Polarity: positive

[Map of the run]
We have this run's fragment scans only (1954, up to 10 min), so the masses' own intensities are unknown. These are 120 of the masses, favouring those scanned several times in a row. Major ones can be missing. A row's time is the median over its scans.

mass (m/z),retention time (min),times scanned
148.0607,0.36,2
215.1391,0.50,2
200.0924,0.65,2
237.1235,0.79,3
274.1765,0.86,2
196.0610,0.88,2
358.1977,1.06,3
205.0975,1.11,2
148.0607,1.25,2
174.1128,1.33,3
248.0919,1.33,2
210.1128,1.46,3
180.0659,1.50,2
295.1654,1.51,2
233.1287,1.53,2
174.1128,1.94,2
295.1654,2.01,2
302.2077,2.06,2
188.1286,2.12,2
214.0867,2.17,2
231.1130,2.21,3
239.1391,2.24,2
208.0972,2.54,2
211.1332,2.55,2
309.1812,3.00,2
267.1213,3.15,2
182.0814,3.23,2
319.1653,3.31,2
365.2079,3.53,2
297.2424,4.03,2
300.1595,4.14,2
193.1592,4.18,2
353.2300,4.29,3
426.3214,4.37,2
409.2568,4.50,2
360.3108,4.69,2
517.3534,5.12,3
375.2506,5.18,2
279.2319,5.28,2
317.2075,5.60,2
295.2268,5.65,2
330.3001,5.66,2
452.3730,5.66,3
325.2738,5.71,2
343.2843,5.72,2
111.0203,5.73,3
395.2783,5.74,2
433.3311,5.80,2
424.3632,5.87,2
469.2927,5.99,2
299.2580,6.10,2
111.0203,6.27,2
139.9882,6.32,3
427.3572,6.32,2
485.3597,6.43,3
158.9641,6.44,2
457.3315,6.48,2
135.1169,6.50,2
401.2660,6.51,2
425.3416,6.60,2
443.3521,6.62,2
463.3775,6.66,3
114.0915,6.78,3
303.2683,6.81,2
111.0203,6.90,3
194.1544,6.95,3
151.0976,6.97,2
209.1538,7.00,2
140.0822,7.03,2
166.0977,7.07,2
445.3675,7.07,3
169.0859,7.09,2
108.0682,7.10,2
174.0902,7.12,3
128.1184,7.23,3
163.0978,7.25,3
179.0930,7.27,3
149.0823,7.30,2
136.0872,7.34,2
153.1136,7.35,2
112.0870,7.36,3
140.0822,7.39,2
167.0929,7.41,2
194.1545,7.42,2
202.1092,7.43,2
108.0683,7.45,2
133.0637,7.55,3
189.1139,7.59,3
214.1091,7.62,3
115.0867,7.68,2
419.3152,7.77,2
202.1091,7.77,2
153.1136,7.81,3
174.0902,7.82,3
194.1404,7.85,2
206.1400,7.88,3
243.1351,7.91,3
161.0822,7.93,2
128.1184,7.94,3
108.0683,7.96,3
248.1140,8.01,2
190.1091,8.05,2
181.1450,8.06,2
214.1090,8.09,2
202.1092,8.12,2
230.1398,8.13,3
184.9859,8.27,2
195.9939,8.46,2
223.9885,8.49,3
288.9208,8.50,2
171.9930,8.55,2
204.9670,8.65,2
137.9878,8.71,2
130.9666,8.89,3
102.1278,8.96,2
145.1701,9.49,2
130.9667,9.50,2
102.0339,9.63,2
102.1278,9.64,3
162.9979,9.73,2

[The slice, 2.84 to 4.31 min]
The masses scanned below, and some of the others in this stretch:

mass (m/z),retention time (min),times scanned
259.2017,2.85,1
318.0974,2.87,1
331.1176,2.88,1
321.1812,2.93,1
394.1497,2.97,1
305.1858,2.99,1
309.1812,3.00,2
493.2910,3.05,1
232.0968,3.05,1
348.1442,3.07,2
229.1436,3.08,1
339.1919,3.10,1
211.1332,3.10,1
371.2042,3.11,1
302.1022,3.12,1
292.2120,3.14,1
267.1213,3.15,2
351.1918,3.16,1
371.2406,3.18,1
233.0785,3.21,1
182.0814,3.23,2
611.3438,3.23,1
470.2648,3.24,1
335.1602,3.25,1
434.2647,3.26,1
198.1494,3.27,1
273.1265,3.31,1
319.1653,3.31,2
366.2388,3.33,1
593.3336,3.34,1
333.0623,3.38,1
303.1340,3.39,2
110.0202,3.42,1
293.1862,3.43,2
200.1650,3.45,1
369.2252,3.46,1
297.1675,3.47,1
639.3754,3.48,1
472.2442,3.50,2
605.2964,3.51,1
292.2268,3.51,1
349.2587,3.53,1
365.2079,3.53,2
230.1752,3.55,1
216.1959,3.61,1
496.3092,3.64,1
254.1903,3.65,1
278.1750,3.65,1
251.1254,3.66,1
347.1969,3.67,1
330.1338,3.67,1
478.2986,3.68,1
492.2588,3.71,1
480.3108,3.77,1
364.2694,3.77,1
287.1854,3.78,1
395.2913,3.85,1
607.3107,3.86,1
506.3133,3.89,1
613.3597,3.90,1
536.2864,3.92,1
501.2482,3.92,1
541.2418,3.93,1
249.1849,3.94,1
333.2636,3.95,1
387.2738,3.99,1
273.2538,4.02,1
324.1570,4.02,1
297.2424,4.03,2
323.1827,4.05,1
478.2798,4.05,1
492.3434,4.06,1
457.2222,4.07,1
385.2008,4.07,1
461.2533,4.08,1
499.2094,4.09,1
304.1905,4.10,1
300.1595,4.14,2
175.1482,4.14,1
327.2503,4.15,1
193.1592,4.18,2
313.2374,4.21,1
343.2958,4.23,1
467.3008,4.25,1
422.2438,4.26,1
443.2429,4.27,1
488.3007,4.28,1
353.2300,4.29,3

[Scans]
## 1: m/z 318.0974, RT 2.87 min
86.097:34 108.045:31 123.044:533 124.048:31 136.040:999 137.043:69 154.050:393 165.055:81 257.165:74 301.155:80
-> C16H16NO6+; most likely C16H15NO6 as [M+H]+. No structure assigned.
Peak assignments: m/z 165.055 C9H9O3+; m/z 154.050 C7H8NO3+; m/z 136.040 C7H6NO2+; m/z 123.044 C7H7O2+

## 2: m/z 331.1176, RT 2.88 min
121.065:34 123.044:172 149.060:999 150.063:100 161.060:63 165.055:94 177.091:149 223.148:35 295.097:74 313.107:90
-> C18H19O6+; most likely C18H18O6 as [M+H]+. No structure assigned. Likely class: Furanoid lignans.
Chance of each structure for C18H18O6 [M+H]+: 3,4-bis[(3,4-dihydroxyphenyl)methyl]oxolan-2-one, O=C1OCC(Cc2ccc(O)c(O)c2)C1Cc1ccc(O)c(O)c1 (13%); O=C1OCC(Cc2cc(O)cc(O)c2)C1Cc1cc(O)cc(O)c1 (in silico) (6%); other (81%)
Peak assignments: m/z 313.107 C18H17O5+ (loss of H2O); m/z 295.097 C18H15O4+ (loss of 2 H2O); m/z 177.091 C11H13O2+; m/z 165.055 C9H9O3+; m/z 161.060 C10H9O2+; m/z 149.060 C9H9O2+; m/z 123.044 C7H7O2+

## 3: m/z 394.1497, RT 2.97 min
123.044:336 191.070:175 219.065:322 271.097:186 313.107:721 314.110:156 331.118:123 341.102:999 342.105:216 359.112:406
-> C19H24NO8+; most likely C19H20O8 as [M+NH4]+. No structure assigned.
Peak assignments: m/z 359.112 C19H19O7+ (loss of H2O + NH3); m/z 341.102 C19H17O6+ (loss of 2 H2O + NH3); m/z 331.118 C18H19O6+ (loss of CH5NO2); m/z 313.107 C18H17O5+; m/z 271.097 C16H15O4+; m/z 219.065 C12H11O4+; m/z 191.070 C11H11O3+; m/z 123.044 C7H7O2+

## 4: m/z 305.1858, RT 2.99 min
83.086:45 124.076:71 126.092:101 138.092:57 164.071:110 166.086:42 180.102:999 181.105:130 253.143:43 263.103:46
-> Composition C17H25N2O3+; not identified further. This scan alone may not settle the call.
Peak assignments: m/z 180.102 C10H14NO2+; m/z 166.086 C9H12NO2+; m/z 164.071 C9H10NO2+; m/z 138.092 C8H12NO+; m/z 126.092 C7H12NO+; m/z 124.076 C7H10NO+; m/z 83.086 C6H11+

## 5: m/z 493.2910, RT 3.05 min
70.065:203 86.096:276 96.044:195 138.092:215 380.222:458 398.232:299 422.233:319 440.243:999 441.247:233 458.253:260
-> C26H41N2O7+; most likely C26H37NO7 as [M+NH4]+. No structure assigned.
Chance of each structure for C26H37NO7 [M+NH4]+: COC(=O)CN=CC12CCC(O)CC1(O)CCC1C2CCC2(C)C(C3=CC(=O)OC3)CCC12O (14%); other (86%)
Peak assignments: m/z 458.253 C26H36NO6+ (loss of H2O + NH3); m/z 440.243 C26H34NO5+ (loss of 2 H2O + NH3); m/z 422.233 C26H32NO4+; m/z 398.232 C24H32NO4+; m/z 380.222 C24H30NO3+; m/z 138.092 C8H12NO+; m/z 96.044 C5H6NO+; m/z 86.096 C5H12N+; m/z 70.065 C4H8N+

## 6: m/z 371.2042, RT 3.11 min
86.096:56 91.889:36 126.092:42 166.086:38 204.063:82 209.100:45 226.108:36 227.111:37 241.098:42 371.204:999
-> Fragments with one fitting formula: 126.092 C7H12NO+, 86.096 C5H12N+. Often a marker: 86.096 (leucine or isoleucine immonium); isomers are possible.

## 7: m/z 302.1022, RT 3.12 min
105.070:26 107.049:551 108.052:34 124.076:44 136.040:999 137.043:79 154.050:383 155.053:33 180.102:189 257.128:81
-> C16H16NO5+; most likely C16H15NO5 as [M+H]+. No structure assigned.
Peak assignments: m/z 154.050 C7H8NO3+; m/z 136.040 C7H6NO2+; m/z 124.076 C7H10NO+; m/z 107.049 C7H7O+

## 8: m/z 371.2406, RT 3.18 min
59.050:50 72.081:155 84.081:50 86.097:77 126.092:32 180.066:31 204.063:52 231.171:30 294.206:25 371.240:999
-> Fragments with one fitting formula: 126.092 C7H12NO+, 86.097 C5H12N+, 84.081 C5H10N+, 72.081 C4H10N+, 59.050 C3H7O+. Often a marker: 86.097 (leucine or isoleucine immonium), 84.081 (lysine or pipecolate immonium); isomers are possible.

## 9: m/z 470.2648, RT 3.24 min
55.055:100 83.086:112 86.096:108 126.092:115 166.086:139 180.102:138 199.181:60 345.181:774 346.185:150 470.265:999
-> Composition C26H36N3O5+; not identified further. Possibly formed in the source.
Peak assignments: m/z 470.265 C26H36N3O5+ (precursor); m/z 345.181 C19H25N2O4+; m/z 199.181 C11H23N2O+; m/z 180.102 C10H14NO2+; m/z 166.086 C9H12NO2+; m/z 126.092 C7H12NO+; m/z 86.096 C5H12N+; m/z 83.086 C6H11+; m/z 55.055 C4H7+

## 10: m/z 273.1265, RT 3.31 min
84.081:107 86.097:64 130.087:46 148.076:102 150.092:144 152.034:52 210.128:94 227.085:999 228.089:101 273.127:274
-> Likely CCOC(=O)CCCCC1SCC2NC(=O)NC21 (C12H20N2O3S, [M+H]+).
Chance of each structure for C12H20N2O3S [M+H]+: CCOC(=O)CCCCC1SCC2NC(=O)NC21 (70%); other (30%)
Peak assignments: m/z 273.127 C12H21N2O3S+ (precursor); m/z 227.085 C10H15N2O2S+ (loss of C2H6O); m/z 152.034 C7H6NO3+; m/z 150.092 C9H12NO+; m/z 148.076 C9H10NO+; m/z 130.087 C6H12NO2+; m/z 86.097 C5H12N+; m/z 84.081 C5H10N+

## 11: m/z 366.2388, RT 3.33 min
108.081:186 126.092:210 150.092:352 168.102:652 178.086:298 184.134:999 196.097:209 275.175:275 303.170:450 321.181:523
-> Level 4: C19H31N3O4 | [M+H]+.
Peak assignments: m/z 321.181 C17H25N2O4+ (loss of C2H7N); m/z 303.170 C17H23N2O3+; m/z 275.175 C16H23N2O2+ (loss of C3H9NO2); m/z 196.097 C10H14NO3+; m/z 184.134 C10H18NO2+; m/z 178.086 C10H12NO2+; m/z 168.102 C9H14NO2+; m/z 150.092 C9H12NO+; m/z 126.092 C7H12NO+; m/z 108.081 C7H10N+

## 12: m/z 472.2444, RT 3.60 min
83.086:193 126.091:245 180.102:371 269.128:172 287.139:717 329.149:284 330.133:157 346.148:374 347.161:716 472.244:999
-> C25H34N3O6+; most likely C25H33N3O6 as [M+H]+. No structure assigned. Likely class: Tetrapyrroles and derivatives.
Peak assignments: m/z 472.244 C25H34N3O6+ (precursor); m/z 347.161 C18H23N2O5+; m/z 330.133 C18H20NO5+; m/z 329.149 C18H21N2O4+; m/z 287.139 C16H19N2O3+; m/z 269.128 C16H17N2O2+; m/z 180.102 C10H14NO2+; m/z 126.091 C7H12NO+; m/z 83.086 C6H11+

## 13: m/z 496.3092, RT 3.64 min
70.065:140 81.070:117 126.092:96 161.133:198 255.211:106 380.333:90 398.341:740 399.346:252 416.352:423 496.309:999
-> C27H46NO5S+; most likely C27H45NO5S as [M+H]+. No structure assigned.
Chance of each structure for C27H45NO5S [M+H]+: CC1CCC2(NC1)OC1CC3C4CCC5CC(OS(=O)(=O)O)CCC5(C)C4CCC3(C)C1C2C (in silico) (19%); other (81%)
Peak assignments: m/z 496.309 C27H46NO5S+ (precursor); m/z 416.352 C27H46NO2+ (loss of SO3); m/z 398.341 C27H44NO+ (loss of H2O4S); m/z 255.211 C19H27+; m/z 161.133 C12H17+; m/z 126.092 C7H12NO+; m/z 81.070 C6H9+; m/z 70.065 C4H8N+

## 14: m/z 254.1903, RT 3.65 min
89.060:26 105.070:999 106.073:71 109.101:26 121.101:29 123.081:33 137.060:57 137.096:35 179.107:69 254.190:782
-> Composition C18H24N+; not identified further.
Peak assignments: m/z 254.190 C18H24N+ (precursor); m/z 105.070 C8H9+

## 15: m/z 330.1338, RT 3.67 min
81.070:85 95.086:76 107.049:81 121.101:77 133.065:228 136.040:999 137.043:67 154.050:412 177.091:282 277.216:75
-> C18H20NO5+; most likely C18H19NO5 as [M+H]+. No structure assigned.
Peak assignments: m/z 177.091 C11H13O2+; m/z 154.050 C7H8NO3+; m/z 136.040 C7H6NO2+; m/z 133.065 C9H9O+; m/z 121.101 C9H13+; m/z 107.049 C7H7O+; m/z 95.086 C7H11+; m/z 81.070 C6H9+

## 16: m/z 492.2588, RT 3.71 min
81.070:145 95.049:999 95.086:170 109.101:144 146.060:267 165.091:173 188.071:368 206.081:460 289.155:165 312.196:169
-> Tentative composition C26H38NO8+.
Peak assignments: m/z 312.196 C20H26NO2+; m/z 206.081 C11H12NO3+; m/z 188.071 C11H10NO2+; m/z 165.091 C10H13O2+; m/z 146.060 C9H8NO+; m/z 109.101 C8H13+; m/z 95.086 C7H11+; m/z 95.049 C6H7O+; m/z 81.070 C6H9+

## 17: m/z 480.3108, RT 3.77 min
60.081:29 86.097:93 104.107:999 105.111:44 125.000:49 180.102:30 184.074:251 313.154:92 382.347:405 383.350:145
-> Fragments with one fitting formula: 104.107 C5H14NO+, 86.097 C5H12N+. Often a marker: 104.107 (choline); isomers are possible.

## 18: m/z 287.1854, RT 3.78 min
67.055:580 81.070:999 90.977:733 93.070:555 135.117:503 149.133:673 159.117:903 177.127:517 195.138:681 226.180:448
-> Composition C15H27O5+; not identified further.
Peak assignments: m/z 195.138 C12H19O2+ (loss of C3H8O3); m/z 177.127 C12H17O+; m/z 159.117 C12H15+; m/z 149.133 C11H17+; m/z 135.117 C10H15+; m/z 93.070 C7H9+; m/z 81.070 C6H9+; m/z 67.055 C5H7+

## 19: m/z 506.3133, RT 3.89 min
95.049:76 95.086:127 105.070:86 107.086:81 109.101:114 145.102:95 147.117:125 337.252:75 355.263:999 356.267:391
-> Fragments with one fitting formula: 147.117 C11H15+, 145.102 C11H13+, 109.101 C8H13+, 107.086 C8H11+, 105.070 C8H9+, 95.086 C7H11+, 95.049 C6H7O+.

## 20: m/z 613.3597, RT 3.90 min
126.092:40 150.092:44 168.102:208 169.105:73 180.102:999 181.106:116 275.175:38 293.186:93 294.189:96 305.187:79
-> Composition C33H49N4O7+; not identified further.
Peak assignments: m/z 305.187 C17H25N2O3+; m/z 293.186 C16H25N2O3+; m/z 180.102 C10H14NO2+; m/z 168.102 C9H14NO2+; m/z 150.092 C9H12NO+; m/z 126.092 C7H12NO+

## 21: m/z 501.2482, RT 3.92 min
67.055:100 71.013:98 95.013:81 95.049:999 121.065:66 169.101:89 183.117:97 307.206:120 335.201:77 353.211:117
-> Composition C28H37O8+; not identified further.
Peak assignments: m/z 353.211 C23H29O3+; m/z 335.201 C23H27O2+; m/z 307.206 C22H27O+; m/z 183.117 C14H15+; m/z 169.101 C13H13+; m/z 121.065 C8H9O+; m/z 95.049 C6H7O+; m/z 95.013 C5H3O2+; m/z 71.013 C3H3O2+; m/z 67.055 C5H7+

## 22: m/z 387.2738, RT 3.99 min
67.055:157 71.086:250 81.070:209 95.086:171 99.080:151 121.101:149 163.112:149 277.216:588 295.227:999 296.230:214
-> C21H39O6+; most likely C21H38O6 as [M+H]+. No structure assigned.
Peak assignments: m/z 295.227 C18H31O3+ (loss of C3H8O3); m/z 277.216 C18H29O2+; m/z 163.112 C11H15O+; m/z 121.101 C9H13+; m/z 99.080 C6H11O+; m/z 95.086 C7H11+; m/z 81.070 C6H9+; m/z 71.086 C5H11+; m/z 67.055 C5H7+

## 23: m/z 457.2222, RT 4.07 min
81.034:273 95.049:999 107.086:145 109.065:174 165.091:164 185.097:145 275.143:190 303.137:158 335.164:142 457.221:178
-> Composition C26H33O7+; not identified further.
Peak assignments: m/z 457.221 C26H33O7+ (precursor); m/z 335.164 C22H23O3+; m/z 275.143 C20H19O+; m/z 185.097 C13H13O+; m/z 165.091 C10H13O2+; m/z 109.065 C7H9O+; m/z 107.086 C8H11+; m/z 95.049 C6H7O+; m/z 81.034 C5H5O+

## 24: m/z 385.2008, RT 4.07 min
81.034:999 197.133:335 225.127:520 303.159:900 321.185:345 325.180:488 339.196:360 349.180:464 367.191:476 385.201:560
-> Composition C23H29O5+; not identified further.
Peak assignments: m/z 385.201 C23H29O5+ (precursor); m/z 367.191 C23H27O4+ (loss of H2O); m/z 349.180 C23H25O3+ (loss of 2 H2O); m/z 339.196 C22H27O3+ (loss of CH2O2); m/z 325.180 C21H25O3+ (loss of C2H4O2); m/z 321.185 C22H25O2+ (loss of CH2O2 + H2O); m/z 303.159 C18H23O4+ (loss of C5H6O); m/z 225.127 C16H17O+; m/z 197.133 C15H17+; m/z 81.034 C5H5O+

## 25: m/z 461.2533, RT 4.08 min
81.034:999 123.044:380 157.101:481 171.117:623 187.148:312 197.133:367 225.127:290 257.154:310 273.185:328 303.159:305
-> C26H37O7+; most likely C26H36O7 as [M+H]+. No structure assigned.
Peak assignments: m/z 303.159 C18H23O4+; m/z 273.185 C18H25O2+; m/z 257.154 C17H21O2+; m/z 225.127 C16H17O+; m/z 197.133 C15H17+; m/z 187.148 C14H19+; m/z 171.117 C13H15+; m/z 157.101 C12H13+; m/z 123.044 C7H7O2+; m/z 81.034 C5H5O+

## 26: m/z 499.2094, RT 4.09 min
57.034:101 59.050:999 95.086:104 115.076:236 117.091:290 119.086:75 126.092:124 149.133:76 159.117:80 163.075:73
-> Appears at about the same time as scan 25, and together they fit one molecule, C26H36O7, as [M+H]+ there and [M+K]+ here. So this ion is probably C26H36KO7+.
Peak assignments: m/z 163.075 C10H11O2+; m/z 159.117 C12H15+; m/z 149.133 C11H17+; m/z 119.086 C9H11+; m/z 117.091 C6H13O2+; m/z 115.076 C6H11O2+; m/z 95.086 C7H11+; m/z 59.050 C3H7O+; m/z 57.034 C3H5O+

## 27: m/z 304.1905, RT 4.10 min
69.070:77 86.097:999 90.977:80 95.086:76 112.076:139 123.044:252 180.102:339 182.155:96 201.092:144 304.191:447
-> Composition C18H26NO3+; not identified further.
Peak assignments: m/z 304.191 C18H26NO3+ (precursor); m/z 201.092 C13H13O2+; m/z 182.155 C11H20NO+; m/z 180.102 C10H14NO2+; m/z 123.044 C7H7O2+; m/z 112.076 C6H10NO+; m/z 95.086 C7H11+; m/z 86.097 C5H12N+; m/z 69.070 C5H9+

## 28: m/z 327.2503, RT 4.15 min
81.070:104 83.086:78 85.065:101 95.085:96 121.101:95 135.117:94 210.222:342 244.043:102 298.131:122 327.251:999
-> Fragments with one fitting formula: 121.101 C9H13+, 95.085 C7H11+, 85.065 C5H9O+, 83.086 C6H11+, 81.070 C6H9+.

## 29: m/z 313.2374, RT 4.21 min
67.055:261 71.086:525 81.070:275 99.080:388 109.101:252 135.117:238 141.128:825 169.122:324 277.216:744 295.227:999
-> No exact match. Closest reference: FA 18:2;O ([M+H]+ 297.2424), shifted by +15.9949 (+O). 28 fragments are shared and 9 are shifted. Formula C18H32O4, [M+H]+. The formula is firmer than the structure.
Peak assignments: m/z 295.227 C18H31O3+ (loss of H2O); m/z 277.216 C18H29O2+ (loss of 2 H2O); m/z 169.122 C10H17O2+; m/z 135.117 C10H15+; m/z 109.101 C8H13+; m/z 99.080 C6H11O+; m/z 81.070 C6H9+; m/z 71.086 C5H11+; m/z 67.055 C5H7+

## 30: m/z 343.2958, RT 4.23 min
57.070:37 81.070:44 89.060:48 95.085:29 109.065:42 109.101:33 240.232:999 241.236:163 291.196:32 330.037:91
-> Composition C19H39N2O3+; not identified further.
Peak assignments: m/z 240.232 C15H30NO+; m/z 109.065 C7H9O+; m/z 81.070 C6H9+

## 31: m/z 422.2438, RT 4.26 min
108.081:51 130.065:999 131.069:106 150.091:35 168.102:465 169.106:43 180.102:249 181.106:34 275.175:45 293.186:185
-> C25H32N3O3+; most likely C25H31N3O3 as [M+H]+. No structure assigned.
Peak assignments: m/z 293.186 C16H25N2O3+; m/z 275.175 C16H23N2O2+; m/z 180.102 C10H14NO2+; m/z 168.102 C9H14NO2+; m/z 130.065 C9H8N+; m/z 108.081 C7H10N+

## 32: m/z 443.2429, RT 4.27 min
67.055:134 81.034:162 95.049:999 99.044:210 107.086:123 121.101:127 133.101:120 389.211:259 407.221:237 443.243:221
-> Composition C26H35O6+; not identified further.
Peak assignments: m/z 443.243 C26H35O6+ (precursor); m/z 407.221 C26H31O4+ (loss of 2 H2O); m/z 389.211 C26H29O3+ (loss of 3 H2O); m/z 133.101 C10H13+; m/z 121.101 C9H13+; m/z 107.086 C8H11+; m/z 99.044 C5H7O2+; m/z 95.049 C6H7O+; m/z 81.034 C5H5O+; m/z 67.055 C5H7+

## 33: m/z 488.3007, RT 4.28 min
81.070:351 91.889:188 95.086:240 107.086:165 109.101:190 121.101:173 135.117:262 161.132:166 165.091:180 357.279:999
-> Tentative composition C28H42NO6+.
Peak assignments: m/z 357.279 C24H37O2+; m/z 165.091 C10H13O2+; m/z 161.132 C12H17+; m/z 135.117 C10H15+; m/z 121.101 C9H13+; m/z 109.101 C8H13+; m/z 107.086 C8H11+; m/z 95.086 C7H11+; m/z 81.070 C6H9+

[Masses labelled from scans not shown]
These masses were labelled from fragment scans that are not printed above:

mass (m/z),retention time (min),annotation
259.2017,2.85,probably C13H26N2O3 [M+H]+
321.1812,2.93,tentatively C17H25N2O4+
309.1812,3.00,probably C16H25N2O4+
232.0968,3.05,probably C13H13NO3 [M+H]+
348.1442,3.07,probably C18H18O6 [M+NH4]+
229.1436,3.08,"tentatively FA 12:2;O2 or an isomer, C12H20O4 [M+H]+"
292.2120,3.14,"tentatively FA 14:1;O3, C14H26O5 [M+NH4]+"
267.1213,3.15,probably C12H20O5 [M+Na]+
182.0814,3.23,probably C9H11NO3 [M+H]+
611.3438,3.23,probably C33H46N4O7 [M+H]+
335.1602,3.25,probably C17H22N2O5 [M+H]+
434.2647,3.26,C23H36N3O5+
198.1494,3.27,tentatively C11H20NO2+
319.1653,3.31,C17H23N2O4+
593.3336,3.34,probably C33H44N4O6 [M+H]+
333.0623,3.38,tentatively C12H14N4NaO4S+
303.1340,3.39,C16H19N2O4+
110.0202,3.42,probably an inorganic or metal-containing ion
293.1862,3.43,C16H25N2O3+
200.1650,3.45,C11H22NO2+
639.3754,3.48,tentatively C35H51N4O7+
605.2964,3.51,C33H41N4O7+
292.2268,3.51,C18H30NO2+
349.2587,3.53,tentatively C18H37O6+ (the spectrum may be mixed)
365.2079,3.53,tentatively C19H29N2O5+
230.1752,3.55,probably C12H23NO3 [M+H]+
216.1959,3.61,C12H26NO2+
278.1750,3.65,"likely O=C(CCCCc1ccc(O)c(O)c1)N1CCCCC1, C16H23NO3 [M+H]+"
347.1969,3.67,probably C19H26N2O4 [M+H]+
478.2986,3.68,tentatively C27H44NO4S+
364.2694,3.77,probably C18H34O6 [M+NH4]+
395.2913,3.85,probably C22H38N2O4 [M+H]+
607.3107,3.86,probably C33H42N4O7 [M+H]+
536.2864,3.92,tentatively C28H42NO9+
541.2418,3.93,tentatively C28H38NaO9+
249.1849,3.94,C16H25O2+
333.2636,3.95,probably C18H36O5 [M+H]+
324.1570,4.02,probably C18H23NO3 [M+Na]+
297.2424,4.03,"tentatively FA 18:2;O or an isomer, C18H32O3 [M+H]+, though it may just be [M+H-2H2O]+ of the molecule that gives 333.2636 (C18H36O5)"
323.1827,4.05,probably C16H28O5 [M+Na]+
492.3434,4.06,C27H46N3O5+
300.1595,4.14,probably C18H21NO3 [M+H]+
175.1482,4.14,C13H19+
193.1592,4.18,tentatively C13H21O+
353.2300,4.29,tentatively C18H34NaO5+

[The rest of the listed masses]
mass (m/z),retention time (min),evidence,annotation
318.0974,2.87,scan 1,probably C16H15NO6 [M+H]+
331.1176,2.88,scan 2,probably C18H18O6 [M+H]+
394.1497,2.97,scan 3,probably C19H20O8 [M+NH4]+
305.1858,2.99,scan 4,probably C17H25N2O3+
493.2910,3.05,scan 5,probably C26H37NO7 [M+NH4]+
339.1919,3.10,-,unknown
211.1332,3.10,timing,probably [M+H-H2O]+ of the molecule that gives 229.1436 (tentatively FA 12:2;O2 or an isomer)
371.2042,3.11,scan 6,unknown
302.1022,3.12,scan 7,probably C16H15NO5 [M+H]+
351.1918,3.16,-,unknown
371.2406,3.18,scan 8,unknown
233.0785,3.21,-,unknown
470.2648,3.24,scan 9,probably C26H36N3O5+
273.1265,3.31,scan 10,"likely CCOC(=O)CCCCC1SCC2NC(=O)NC21, C12H20N2O3S [M+H]+"
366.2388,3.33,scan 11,probably C19H31N3O4 [M+H]+
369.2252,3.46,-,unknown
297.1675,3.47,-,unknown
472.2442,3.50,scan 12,probably C25H33N3O6 [M+H]+
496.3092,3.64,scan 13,probably C27H45NO5S [M+H]+
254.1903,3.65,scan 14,C18H24N+
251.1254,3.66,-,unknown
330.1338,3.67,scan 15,probably C18H19NO5 [M+H]+
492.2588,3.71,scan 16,tentatively C26H38NO8+
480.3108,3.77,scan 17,unknown
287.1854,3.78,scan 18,C15H27O5+
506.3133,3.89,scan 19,unknown
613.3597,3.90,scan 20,C33H49N4O7+
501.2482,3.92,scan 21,C28H37O8+
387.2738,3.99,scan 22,probably C21H38O6 [M+H]+
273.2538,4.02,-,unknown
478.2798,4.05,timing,probably [M+NH4]+ of the molecule that gives 461.2533 (C26H36O7)
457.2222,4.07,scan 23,C26H33O7+
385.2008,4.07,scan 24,C23H29O5+
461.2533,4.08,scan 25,probably C26H36O7 [M+H]+
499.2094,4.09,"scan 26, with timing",probably [M+K]+ of the molecule that gives 461.2533 (C26H36O7)
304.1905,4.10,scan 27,C18H26NO3+
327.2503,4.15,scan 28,unknown
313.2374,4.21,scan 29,probably C18H32O4 [M+H]+
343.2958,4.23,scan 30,C19H39N2O3+
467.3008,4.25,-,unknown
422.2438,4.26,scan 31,probably C25H31N3O3 [M+H]+
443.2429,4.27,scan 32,C26H35O6+
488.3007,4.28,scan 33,tentatively C28H42NO6+

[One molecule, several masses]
- At 3.08 min, 2 masses probably come from one molecule, tentatively FA 12:2;O2 or an isomer (C12H20O4): 229.1436 [M+H]+ and 211.1332 [M+H-H2O]+.
- At 4.08 min, 3 masses probably come from one molecule, C26H36O7: 461.2533 [M+H]+, 478.2798 [M+NH4]+ and 499.2094 [M+K]+.